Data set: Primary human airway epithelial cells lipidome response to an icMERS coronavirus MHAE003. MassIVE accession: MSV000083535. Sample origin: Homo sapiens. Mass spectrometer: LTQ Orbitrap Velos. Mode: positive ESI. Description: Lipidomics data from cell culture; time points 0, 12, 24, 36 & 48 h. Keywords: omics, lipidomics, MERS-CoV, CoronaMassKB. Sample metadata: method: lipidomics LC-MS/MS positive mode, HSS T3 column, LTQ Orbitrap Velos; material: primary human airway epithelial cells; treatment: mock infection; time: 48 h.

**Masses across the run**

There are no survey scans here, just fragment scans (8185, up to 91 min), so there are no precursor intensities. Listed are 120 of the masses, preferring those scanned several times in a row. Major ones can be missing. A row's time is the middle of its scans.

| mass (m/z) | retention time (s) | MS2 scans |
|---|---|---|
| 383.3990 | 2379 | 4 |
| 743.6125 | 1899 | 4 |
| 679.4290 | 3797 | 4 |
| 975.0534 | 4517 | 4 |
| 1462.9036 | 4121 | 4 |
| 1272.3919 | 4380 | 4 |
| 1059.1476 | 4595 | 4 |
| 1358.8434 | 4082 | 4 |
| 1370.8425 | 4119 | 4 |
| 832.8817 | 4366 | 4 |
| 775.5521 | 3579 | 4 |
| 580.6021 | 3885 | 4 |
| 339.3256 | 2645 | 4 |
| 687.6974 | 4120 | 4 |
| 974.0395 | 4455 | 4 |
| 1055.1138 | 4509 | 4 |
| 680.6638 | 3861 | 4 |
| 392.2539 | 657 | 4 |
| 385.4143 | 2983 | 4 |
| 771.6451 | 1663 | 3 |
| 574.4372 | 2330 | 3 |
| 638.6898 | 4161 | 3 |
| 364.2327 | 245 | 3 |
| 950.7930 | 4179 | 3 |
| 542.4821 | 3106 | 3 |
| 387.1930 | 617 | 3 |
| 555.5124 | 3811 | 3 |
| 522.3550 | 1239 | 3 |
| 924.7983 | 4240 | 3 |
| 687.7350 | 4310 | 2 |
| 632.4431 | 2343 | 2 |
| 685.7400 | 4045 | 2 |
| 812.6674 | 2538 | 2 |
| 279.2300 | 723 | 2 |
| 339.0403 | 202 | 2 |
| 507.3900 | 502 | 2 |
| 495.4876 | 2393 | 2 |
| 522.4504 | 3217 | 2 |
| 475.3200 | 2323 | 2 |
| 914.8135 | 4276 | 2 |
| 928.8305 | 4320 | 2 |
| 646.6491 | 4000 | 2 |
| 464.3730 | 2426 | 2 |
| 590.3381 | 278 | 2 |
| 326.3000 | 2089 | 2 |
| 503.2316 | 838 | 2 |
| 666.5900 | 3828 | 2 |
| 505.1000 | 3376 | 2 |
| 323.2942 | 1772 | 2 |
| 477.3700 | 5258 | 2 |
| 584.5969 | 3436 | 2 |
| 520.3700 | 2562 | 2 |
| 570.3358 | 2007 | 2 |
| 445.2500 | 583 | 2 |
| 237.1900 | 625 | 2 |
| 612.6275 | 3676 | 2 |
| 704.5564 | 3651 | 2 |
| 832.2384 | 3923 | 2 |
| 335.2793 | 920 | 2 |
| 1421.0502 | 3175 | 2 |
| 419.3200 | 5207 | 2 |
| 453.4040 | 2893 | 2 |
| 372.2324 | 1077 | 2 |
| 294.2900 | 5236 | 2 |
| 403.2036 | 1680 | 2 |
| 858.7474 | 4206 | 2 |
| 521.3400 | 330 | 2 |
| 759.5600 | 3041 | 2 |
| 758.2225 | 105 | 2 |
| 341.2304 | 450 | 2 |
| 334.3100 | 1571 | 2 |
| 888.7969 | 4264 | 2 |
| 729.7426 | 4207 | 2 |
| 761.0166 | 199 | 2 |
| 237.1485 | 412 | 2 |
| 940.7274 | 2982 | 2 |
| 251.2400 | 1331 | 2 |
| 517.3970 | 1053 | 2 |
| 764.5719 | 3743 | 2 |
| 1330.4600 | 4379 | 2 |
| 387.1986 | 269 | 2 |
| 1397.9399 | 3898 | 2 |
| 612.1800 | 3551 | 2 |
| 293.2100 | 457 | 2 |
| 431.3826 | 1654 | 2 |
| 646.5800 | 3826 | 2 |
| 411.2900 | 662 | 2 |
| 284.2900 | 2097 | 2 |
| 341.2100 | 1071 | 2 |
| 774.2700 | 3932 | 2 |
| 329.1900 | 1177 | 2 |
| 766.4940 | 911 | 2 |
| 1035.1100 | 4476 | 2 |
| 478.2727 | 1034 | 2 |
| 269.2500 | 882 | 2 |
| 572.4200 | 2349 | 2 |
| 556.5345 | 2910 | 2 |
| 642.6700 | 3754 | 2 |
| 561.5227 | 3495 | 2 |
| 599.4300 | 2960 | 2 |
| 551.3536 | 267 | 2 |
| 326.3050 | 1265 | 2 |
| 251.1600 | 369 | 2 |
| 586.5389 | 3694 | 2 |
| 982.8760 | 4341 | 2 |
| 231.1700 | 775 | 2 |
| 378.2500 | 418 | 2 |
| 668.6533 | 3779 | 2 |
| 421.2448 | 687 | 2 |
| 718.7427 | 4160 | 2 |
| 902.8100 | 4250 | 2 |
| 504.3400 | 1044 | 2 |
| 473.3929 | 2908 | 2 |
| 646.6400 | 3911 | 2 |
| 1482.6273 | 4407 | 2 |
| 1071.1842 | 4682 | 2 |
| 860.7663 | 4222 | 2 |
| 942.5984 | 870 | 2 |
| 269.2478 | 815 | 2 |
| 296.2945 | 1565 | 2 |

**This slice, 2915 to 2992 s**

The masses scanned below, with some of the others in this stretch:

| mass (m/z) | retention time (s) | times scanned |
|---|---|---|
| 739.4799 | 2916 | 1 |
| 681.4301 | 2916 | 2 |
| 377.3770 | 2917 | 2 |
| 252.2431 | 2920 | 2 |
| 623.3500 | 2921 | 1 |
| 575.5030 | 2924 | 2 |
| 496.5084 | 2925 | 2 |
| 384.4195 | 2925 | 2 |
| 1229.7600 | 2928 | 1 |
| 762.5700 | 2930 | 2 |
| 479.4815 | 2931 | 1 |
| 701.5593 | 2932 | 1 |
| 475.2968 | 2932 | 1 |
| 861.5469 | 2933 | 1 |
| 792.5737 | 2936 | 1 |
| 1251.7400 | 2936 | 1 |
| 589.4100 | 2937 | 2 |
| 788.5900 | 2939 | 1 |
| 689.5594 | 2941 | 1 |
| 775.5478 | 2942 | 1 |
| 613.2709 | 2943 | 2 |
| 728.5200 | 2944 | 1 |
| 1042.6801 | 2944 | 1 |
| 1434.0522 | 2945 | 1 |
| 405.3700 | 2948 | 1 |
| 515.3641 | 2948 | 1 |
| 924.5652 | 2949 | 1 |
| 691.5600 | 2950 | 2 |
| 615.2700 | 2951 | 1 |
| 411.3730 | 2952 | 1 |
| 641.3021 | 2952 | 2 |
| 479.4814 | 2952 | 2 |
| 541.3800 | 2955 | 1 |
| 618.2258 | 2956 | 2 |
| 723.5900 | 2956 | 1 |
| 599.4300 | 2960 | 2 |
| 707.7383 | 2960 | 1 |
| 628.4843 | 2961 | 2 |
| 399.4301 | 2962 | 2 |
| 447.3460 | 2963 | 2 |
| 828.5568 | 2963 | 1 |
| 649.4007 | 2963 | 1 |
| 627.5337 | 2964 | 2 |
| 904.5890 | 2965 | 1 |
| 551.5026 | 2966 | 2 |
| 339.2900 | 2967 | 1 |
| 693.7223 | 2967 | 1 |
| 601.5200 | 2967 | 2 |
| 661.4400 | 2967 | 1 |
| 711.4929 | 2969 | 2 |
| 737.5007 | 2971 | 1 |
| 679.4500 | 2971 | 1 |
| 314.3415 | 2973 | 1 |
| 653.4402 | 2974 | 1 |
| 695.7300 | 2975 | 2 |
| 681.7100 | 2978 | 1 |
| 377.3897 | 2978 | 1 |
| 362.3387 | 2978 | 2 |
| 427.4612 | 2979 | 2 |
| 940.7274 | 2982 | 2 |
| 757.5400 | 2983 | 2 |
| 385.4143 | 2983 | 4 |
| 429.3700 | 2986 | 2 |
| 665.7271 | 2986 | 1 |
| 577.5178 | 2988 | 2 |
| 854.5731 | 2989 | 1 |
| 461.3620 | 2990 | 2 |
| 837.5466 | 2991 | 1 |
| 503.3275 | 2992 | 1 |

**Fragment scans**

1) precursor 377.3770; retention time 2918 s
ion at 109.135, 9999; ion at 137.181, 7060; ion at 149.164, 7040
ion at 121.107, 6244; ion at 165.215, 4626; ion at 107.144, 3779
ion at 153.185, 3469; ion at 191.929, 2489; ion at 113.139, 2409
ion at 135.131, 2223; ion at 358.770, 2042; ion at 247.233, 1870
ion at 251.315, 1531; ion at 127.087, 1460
Best ion formula, uncertain: C26H49O+. This scan alone may not settle the call. Some main peaks are unassigned, so the spectrum may be mixed.

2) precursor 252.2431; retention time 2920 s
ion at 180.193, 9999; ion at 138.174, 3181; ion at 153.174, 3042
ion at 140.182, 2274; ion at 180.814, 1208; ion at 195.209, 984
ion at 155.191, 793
Composition C15H30N3+; not identified further. This scan alone may not settle the call. Some main peaks are unassigned, so the spectrum may be mixed.

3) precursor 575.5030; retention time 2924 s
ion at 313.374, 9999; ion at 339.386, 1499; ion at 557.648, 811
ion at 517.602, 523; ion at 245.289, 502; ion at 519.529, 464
Composition C37H67O4+; not identified further. This scan alone may not settle the call. Some main peaks are unassigned, so the spectrum may be mixed.

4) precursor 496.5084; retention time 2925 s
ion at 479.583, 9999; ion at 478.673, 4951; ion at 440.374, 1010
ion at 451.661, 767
Best ion formula, uncertain: C32H66NO2+. This scan alone may not settle the call. Some main peaks are unassigned, so the spectrum may be mixed.

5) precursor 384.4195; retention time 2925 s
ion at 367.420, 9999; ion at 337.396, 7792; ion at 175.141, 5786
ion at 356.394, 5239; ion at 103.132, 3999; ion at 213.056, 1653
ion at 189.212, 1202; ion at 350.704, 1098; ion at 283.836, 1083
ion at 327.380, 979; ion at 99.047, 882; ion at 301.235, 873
Best ion formula, uncertain: C25H54NO+. Some main peaks are unassigned, so the spectrum may be mixed.

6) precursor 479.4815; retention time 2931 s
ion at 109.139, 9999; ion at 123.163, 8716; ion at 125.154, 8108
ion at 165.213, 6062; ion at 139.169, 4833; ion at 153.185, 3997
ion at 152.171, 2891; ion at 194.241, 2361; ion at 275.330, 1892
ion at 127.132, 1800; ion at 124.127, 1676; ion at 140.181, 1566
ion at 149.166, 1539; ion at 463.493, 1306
Best ion formula, uncertain: C32H63O2+. Another ion of the same compound would help confirm this. Some main peaks are unassigned, so the spectrum may be mixed.

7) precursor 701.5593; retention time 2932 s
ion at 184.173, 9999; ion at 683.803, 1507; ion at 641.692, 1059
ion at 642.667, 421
Composition C39H78N2O6P+; not identified further. This scan alone may not settle the call. Some main peaks are unassigned, so the spectrum may be mixed.

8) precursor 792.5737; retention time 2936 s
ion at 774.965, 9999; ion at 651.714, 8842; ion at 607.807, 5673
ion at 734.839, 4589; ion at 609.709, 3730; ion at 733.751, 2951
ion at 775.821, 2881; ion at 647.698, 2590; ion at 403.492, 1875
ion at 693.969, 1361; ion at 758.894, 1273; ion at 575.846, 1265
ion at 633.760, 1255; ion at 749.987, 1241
Best ion formula, uncertain: C42H83NO10P+. Some main peaks are unassigned, so the spectrum may be mixed.

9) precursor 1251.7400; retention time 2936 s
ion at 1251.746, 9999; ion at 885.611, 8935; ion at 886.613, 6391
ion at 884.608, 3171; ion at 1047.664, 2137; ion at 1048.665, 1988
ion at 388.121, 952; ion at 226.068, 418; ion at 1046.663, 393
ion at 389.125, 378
Best ion formula, uncertain: C60H110N2NaO23+. What was isolated is the M+2 isotope of that ion.

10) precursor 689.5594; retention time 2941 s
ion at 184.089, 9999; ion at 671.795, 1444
Best ion formula, uncertain: C38H78N2O6P+. This scan alone may not settle the call.

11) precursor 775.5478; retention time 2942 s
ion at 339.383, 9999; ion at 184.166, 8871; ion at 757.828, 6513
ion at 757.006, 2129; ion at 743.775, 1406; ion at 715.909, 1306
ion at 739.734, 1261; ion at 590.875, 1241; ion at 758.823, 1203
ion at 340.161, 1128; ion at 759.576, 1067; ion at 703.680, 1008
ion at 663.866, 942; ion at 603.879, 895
Best ion formula, uncertain: C42H80O10P+. This scan alone may not settle the call. Some main peaks are unassigned, so the spectrum may be mixed.

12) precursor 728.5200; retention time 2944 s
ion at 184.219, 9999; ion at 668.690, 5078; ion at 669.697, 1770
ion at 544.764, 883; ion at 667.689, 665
Best ion formula, uncertain: C40H75NO8P+.

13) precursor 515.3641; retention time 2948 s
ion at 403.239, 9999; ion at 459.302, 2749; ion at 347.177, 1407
Tentatively Irgafos 38, CCOP(Oc1c(C)cc(C(C)(C)C)cc1C(C)(C)C)Oc1c(C)cc(C(C)(C)C)cc1C(C)(C)C or a related isomer (C32H51O3P, [M+H]+).
Candidates for C32H51O3P [M+H]+, with the chance of each:
  Irgafos 38, CCOP(Oc1c(C)cc(C(C)(C)C)cc1C(C)(C)C)Oc1c(C)cc(C(C)(C)C)cc1C(C)(C)C: 0.21
  CCCCOP(Oc1ccc(C(C)(C)C)cc1C(C)(C)C)Oc1ccc(C(C)(C)C)cc1C(C)(C)C (in silico): 0.07
  tert-butyl bis(2,4-ditert-butylphenyl) phosphite, CC(C)(C)OP(Oc1ccc(C(C)(C)C)cc1C(C)(C)C)Oc1ccc(C(C)(C)C)cc1C(C)(C)C: 0.07
  none of these: 0.65
Peak assignments:
  459.302 C28H44O3P+
  403.239 C24H36O3P+
  347.177 C20H28O3P+

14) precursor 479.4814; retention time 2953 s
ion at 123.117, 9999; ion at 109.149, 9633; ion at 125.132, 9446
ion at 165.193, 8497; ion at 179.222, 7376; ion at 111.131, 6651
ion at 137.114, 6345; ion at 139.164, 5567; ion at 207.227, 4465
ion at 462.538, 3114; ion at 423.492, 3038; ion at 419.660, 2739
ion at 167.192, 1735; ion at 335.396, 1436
Best ion formula, uncertain: C32H63O2+. Some main peaks are unassigned, so the spectrum may be mixed.

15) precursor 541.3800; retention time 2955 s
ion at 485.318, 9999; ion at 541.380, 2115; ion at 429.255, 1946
Best ion formula, uncertain: C34H54O3P+.
Peak assignments:
  541.380 C34H54O3P+ precursor
  485.318 C30H46O3P+
  429.255 C26H38O3P+

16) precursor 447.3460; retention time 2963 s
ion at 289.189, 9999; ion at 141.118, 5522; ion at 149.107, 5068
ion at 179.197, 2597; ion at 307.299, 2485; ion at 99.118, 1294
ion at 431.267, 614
Best ion formula, uncertain: C28H47O4+. This scan alone may not settle the call. Some main peaks are unassigned, so the spectrum may be mixed.

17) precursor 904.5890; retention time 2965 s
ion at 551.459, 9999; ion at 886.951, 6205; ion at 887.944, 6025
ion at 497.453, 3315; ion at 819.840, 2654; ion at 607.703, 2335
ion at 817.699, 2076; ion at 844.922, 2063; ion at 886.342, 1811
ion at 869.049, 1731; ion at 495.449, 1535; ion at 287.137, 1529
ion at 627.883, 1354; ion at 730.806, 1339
Best ion formula, uncertain: C47H87NO13P+. Some main peaks are unassigned, so the spectrum may be mixed.

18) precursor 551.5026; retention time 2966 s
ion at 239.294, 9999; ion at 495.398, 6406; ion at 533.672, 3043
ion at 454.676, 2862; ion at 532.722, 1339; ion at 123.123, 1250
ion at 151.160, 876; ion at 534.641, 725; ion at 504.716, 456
Composition C35H67O4+; not identified further. This scan alone may not settle the call.

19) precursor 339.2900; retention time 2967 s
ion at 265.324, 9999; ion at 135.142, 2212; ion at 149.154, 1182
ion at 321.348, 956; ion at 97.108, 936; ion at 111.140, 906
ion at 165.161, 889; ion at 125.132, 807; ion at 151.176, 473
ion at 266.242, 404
Best ion formula, uncertain: C21H39O3+. This scan alone may not settle the call. Some main peaks are unassigned, so the spectrum may be mixed.

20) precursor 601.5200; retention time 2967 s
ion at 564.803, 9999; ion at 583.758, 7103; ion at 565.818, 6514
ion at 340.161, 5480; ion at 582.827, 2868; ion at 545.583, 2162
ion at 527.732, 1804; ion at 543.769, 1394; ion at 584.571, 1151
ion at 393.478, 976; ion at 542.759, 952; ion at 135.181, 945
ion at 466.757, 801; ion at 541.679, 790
Best ion formula, uncertain: C39H69O4+. This scan alone may not settle the call. Some main peaks are unassigned, so the spectrum may be mixed.

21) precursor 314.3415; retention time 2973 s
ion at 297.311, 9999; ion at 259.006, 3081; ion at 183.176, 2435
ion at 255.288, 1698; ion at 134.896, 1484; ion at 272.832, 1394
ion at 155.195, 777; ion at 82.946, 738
Best ion formula, uncertain: C20H44NO+. Some main peaks are unassigned, so the spectrum may be mixed.

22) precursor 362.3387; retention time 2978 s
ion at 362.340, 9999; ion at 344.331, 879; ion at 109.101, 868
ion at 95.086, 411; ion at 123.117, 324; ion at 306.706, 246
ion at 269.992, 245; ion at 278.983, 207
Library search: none. Tentative formulas, best first: C24H44NO+ 0.84. Top candidate: [M+H]+ of C24H43NO. If C24H44NO+: fragments: 344.331 C24H42N+, 123.117 C9H15+, 109.101 C8H13+, 95.086 C7H11+.

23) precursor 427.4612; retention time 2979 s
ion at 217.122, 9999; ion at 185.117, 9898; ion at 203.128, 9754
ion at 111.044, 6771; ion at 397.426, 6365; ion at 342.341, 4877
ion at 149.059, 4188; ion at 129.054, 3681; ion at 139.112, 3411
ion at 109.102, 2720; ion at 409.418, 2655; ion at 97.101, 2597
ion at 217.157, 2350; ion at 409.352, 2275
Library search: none. No formula scored well. Small ions: 109.102 C8H13+, 97.101 C7H13+.

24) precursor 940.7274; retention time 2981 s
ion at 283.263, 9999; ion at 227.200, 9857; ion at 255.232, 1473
Tentatively CCCCCCCCCCCCCCCC(=O)OCCOCCOCCOCCOCCOCCOCCOCCOCCOCCOCCOC(=O)CCCCCCCCCCC or a related isomer (C50H98O14, [M+NH4]+). Likely class: Glycerolipids.
Peak assignments:
  283.263 C18H35O2+
  255.232 C16H31O2+
  227.200 C14H27O2+

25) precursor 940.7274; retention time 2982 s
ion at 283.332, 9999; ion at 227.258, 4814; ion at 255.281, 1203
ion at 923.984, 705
Composition C50H102NO14+; not identified further. This scan alone may not settle the call. Some main peaks are unassigned, so the spectrum may be mixed.

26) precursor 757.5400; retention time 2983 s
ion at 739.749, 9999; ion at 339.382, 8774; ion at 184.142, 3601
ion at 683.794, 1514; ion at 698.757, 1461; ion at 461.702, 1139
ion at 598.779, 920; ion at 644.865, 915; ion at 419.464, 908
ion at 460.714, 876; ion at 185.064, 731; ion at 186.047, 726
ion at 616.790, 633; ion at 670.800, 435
Best ion formula, uncertain: C42H78O9P+. This scan alone may not settle the call. Some main peaks are unassigned, so the spectrum may be mixed.

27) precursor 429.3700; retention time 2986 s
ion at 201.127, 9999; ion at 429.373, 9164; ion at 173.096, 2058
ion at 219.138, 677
Best ion formula, uncertain: C29H49O2+.
Peak assignments:
  429.373 C29H49O2+ precursor
  219.138 C14H19O2+
  201.127 C14H17O+
  173.096 C12H13O+

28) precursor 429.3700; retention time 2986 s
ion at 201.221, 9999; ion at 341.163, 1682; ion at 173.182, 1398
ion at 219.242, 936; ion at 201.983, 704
Best ion formula, uncertain: C29H49O2+. This scan alone may not settle the call.
Peak assignments:
  201.221 C13H29O+

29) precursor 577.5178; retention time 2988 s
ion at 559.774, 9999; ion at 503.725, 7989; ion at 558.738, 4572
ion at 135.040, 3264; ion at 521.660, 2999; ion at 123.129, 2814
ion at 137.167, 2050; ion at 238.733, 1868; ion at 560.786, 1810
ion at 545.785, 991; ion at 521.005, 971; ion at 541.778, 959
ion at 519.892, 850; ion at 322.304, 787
Composition C37H69O4+; not identified further. This scan alone may not settle the call.

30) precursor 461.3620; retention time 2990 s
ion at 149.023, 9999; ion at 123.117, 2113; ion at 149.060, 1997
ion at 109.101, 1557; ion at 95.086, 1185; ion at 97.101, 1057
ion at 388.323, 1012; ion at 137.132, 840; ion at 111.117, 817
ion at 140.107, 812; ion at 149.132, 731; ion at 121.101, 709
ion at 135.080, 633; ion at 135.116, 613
Ion C29H49O4+, likely [M+H]+ of C29H48O4; structure open.
Candidates for C29H48O4 [M+H]+, with the chance of each:
  1-O-decyl 2-O-undecyl benzene-1,2-dicarboxylate, CCCCCCCCCCCOC(=O)c1ccccc1C(=O)OCCCCCCCCCC: 0.19
  2-henicosoxycarbonylbenzoic acid, CCCCCCCCCCCCCCCCCCCCCOC(=O)c1ccccc1C(=O)O: 0.07
  1-O-decyl 2-O-(9-methyldecyl) benzene-1,2-dicarboxylate, CCCCCCCCCCOC(=O)c1ccccc1C(=O)OCCCCCCCCC(C)C: 0.03
  none of these: 0.71
Peak assignments:
  149.132 C11H17+
  149.060 C9H9O2+
  149.023 C8H5O3+
  137.132 C10H17+
  135.116 C10H15+
  135.080 C9H11O+
  123.117 C9H15+
  121.101 C9H13+
  111.117 C8H15+
  109.101 C8H13+
  97.101 C7H13+
  95.086 C7H11+

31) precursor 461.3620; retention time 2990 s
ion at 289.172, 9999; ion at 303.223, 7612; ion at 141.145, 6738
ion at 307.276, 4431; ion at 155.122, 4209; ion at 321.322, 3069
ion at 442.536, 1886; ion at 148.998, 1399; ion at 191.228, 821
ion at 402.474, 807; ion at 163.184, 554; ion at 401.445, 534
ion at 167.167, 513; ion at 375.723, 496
Composition C29H49O4+; not identified further. This scan alone may not settle the call. Some main peaks are unassigned, so the spectrum may be mixed.

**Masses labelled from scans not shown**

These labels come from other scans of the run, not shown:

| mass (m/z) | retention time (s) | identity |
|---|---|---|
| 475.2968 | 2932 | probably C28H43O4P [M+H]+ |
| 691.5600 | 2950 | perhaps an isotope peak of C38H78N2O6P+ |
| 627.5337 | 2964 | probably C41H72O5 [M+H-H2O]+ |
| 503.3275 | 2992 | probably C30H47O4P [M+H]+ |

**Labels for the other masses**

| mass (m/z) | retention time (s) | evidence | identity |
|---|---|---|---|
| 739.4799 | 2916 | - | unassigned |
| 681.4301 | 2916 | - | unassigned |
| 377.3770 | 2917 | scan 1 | tentatively C26H49O+ (the spectrum may be mixed) |
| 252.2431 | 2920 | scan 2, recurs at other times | probably C15H30N3+ (the spectrum may be mixed) (perhaps background, or a peak's tail) |
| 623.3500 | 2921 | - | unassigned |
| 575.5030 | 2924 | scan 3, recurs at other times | probably C37H67O4+ (the spectrum may be mixed) (perhaps background, or a peak's tail) |
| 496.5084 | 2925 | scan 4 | tentatively C32H66NO2+ (the spectrum may be mixed) |
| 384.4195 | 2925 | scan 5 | tentatively C25H54NO+ (the spectrum may be mixed) |
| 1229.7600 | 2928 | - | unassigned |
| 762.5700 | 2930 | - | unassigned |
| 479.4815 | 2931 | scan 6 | tentatively C32H63O2+ (the spectrum may be mixed) |
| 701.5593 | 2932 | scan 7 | probably C39H78N2O6P+ (the spectrum may be mixed) |
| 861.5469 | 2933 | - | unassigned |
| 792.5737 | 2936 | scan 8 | tentatively C42H83NO10P+ (the spectrum may be mixed) |
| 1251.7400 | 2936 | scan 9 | perhaps an isotope peak of C60H110N2NaO23+ |
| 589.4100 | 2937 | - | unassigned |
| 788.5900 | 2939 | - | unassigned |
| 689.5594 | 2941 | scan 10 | tentatively C38H78N2O6P+ |
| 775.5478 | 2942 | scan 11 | tentatively C42H80O10P+ (the spectrum may be mixed) |
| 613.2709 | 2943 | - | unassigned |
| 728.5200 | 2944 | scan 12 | tentatively C40H75NO8P+ |
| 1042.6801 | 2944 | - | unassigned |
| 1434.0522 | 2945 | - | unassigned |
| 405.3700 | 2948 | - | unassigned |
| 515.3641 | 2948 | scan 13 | tentatively Irgafos 38 or an isomer, C32H51O3P [M+H]+, usually a lab contaminant |
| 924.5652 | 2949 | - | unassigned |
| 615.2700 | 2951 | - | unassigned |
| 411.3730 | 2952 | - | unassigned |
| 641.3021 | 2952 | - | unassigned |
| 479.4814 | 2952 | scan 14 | tentatively C32H63O2+ (the spectrum may be mixed) |
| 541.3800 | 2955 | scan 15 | tentatively C34H54O3P+ |
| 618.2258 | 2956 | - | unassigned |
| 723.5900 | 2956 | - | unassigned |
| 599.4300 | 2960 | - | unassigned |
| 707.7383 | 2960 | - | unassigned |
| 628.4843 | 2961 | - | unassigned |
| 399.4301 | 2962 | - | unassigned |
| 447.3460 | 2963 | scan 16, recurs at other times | tentatively C28H47O4+ (the spectrum may be mixed) (perhaps background, or a peak's tail) |
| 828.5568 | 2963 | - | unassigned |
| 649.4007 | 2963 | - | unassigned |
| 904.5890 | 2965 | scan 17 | tentatively C47H87NO13P+ (the spectrum may be mixed) |
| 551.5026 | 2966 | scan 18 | probably C35H67O4+ |
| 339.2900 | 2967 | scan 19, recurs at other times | tentatively C21H39O3+ (the spectrum may be mixed) (perhaps background, or a peak's tail) |
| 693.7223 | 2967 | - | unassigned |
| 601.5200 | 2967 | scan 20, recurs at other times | tentatively C39H69O4+ (the spectrum may be mixed) (perhaps background, or a peak's tail) |
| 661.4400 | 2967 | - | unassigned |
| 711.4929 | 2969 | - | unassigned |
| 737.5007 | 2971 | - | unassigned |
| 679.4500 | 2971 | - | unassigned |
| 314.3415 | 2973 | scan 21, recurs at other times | tentatively C20H44NO+ (the spectrum may be mixed) (perhaps background, or a peak's tail) |
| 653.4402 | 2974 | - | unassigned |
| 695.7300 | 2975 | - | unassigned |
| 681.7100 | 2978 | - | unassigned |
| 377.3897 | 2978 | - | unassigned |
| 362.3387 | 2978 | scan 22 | unassigned |
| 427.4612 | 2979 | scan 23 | unassigned |
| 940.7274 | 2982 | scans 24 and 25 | tentatively CCCCCCCCCCCCCCCC(=O)OCCOCCOCCOCCOCCOCCOCCOCCOCCOCCOCCOC(=O)CCCCCCCCCCC or an isomer, C50H98O14 [M+NH4]+, usually a lab contaminant |
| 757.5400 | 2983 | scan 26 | tentatively C42H78O9P+ (the spectrum may be mixed) |
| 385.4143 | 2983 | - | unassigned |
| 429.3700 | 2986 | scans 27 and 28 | tentatively C29H49O2+ |
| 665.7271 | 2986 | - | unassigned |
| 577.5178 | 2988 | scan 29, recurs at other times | probably C37H69O4+ (perhaps background, or a peak's tail) |
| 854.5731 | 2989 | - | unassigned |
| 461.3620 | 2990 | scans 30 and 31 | probably C29H48O4 [M+H]+ |
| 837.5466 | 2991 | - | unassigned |